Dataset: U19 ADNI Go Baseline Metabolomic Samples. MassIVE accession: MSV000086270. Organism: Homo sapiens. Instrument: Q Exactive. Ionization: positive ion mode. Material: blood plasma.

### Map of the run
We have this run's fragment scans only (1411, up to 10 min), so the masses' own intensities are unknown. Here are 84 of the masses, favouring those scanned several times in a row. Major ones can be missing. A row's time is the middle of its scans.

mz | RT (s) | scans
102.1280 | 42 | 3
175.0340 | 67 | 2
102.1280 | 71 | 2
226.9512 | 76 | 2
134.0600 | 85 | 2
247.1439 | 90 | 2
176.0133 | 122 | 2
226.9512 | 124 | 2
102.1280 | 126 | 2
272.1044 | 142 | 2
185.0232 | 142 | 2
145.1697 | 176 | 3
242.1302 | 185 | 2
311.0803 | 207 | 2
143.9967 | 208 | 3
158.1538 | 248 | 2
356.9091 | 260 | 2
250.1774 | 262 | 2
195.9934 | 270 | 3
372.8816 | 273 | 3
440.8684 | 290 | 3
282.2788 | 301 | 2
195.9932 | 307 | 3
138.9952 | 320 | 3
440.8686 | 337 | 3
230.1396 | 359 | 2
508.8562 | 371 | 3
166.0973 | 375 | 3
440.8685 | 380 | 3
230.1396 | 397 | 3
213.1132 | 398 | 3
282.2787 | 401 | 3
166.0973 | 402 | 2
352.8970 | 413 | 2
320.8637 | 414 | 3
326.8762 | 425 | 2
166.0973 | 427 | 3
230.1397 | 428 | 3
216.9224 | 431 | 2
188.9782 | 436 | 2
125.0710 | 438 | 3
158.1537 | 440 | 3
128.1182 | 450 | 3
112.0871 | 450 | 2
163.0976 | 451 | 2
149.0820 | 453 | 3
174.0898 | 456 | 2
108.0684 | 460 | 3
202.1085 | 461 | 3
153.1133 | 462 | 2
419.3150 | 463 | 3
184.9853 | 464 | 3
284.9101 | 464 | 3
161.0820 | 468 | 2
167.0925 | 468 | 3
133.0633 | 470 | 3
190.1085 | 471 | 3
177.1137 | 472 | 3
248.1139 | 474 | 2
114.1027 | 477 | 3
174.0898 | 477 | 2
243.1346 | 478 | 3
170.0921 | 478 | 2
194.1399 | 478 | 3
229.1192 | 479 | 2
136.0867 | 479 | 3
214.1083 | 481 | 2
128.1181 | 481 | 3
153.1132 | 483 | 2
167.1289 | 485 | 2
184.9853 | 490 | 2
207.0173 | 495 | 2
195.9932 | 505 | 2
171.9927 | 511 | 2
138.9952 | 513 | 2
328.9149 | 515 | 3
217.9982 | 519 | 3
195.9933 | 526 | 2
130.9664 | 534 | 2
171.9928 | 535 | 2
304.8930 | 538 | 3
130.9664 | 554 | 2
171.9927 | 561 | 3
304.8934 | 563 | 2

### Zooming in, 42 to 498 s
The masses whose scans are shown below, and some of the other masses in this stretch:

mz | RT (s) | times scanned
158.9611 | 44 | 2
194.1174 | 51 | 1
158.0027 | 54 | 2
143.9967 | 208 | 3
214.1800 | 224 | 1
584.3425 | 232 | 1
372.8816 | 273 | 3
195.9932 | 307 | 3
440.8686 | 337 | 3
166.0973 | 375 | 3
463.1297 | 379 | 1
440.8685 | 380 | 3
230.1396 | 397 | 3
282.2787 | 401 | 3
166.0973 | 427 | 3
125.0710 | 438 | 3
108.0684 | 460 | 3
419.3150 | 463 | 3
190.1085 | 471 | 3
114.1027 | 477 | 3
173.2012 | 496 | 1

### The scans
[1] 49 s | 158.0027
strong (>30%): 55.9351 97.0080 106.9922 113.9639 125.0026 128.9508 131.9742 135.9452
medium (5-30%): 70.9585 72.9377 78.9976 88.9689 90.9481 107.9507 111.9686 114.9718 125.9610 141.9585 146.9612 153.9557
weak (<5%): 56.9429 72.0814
Likely inorganic or metal-containing ion. A better scan would help confirm this. Estimated probability 0.78.

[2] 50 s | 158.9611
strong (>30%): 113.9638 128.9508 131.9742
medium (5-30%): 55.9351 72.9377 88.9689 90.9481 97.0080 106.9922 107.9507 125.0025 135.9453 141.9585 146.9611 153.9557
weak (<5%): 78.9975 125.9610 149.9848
Likely inorganic or metal-containing ion. Estimated probability 0.80.

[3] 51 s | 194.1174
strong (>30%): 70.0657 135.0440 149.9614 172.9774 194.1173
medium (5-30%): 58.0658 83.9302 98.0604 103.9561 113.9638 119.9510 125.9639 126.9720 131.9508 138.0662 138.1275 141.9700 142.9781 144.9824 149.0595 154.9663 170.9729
Composition C11H16NO2+; not identified further. A better scan would help confirm this.

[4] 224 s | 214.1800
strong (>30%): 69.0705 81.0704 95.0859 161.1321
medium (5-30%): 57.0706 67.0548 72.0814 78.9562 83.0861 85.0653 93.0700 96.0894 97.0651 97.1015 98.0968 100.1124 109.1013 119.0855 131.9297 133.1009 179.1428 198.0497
Composition C12H24NO2+; not identified further. Estimated probability 1.00.
Fragment ions: 179.1428 C12H19O+ loss of H2O + NH3 | 161.1321 C12H17+ loss of 2 H2O + NH3 | 133.1009 C10H13+ | 119.0855 C9H11+ | 109.1013 C8H13+ | 97.1015 C7H13+ | 97.0651 C6H9O+ | 95.0859 C7H11+ | 93.0700 C7H9+ | 85.0653 C5H9O+ | 83.0861 C6H11+ | 81.0704 C6H9+ | 69.0705 C5H9+ | 67.0548 C5H7+ | 57.0706 C4H9+

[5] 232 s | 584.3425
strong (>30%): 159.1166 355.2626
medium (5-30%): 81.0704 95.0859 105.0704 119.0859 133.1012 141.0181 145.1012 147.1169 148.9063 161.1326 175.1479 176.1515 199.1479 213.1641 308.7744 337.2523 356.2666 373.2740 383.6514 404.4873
C30H50NO10+; most likely C30H46O10 as [M+NH4]+. No structure assigned. Estimated probability 0.91. Class: Steroids and steroid derivatives.
Fragment ions: 373.2740 C24H37O3+ | 355.2626 C24H35O2+ | 213.1641 C16H21+ | 199.1479 C15H19+ | 175.1479 C13H19+ | 161.1326 C12H17+ | 159.1166 C12H15+ | 147.1169 C11H15+ | 145.1012 C11H13+ | 141.0181 C6H5O4+ | 133.1012 C10H13+ | 119.0859 C9H11+ | 105.0704 C8H9+ | 95.0859 C7H11+ | 81.0704 C6H9+

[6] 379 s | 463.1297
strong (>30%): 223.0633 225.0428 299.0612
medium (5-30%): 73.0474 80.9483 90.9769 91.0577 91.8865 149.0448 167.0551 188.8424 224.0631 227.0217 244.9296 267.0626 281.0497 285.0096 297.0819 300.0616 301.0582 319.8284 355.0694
Likely siloxane background ion. Estimated probability 0.99.

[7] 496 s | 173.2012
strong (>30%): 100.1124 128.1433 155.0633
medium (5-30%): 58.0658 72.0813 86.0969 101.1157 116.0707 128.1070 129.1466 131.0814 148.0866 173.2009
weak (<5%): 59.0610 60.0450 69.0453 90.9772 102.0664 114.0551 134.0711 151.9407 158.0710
C10H25N2+; most likely C10H24N2 as [M+H]+. No structure assigned. Estimated probability 0.96.
Fragment ions: 173.2009 precursor | 128.1433 C8H18N+ loss of C2H7N | 100.1124 C6H14N+ loss of C4H11N | 86.0969 C5H12N+ loss of C5H13N | 72.0813 C4H10N+ | 59.0610 C2H7N2+ | 58.0658 C3H8N+

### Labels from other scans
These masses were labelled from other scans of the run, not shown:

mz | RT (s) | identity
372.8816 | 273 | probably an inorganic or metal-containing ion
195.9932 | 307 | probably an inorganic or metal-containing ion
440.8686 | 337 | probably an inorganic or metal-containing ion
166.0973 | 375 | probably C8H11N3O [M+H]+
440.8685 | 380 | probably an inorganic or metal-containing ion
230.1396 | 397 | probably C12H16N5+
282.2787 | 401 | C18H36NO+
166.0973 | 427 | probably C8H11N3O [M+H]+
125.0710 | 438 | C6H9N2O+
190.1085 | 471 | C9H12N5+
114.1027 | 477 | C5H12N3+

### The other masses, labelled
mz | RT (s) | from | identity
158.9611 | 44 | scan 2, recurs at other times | probably an inorganic or metal-containing ion (perhaps background, or a peak's tail)
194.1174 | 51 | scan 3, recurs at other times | probably C11H16NO2+ (perhaps background, or a peak's tail)
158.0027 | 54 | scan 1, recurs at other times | probably an inorganic or metal-containing ion (perhaps background, or a peak's tail)
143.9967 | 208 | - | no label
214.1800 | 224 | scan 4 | C12H24NO2+
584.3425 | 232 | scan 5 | probably C30H46O10 [M+NH4]+
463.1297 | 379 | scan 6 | probably a siloxane background ion
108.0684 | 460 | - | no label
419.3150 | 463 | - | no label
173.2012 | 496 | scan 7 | probably C10H24N2 [M+H]+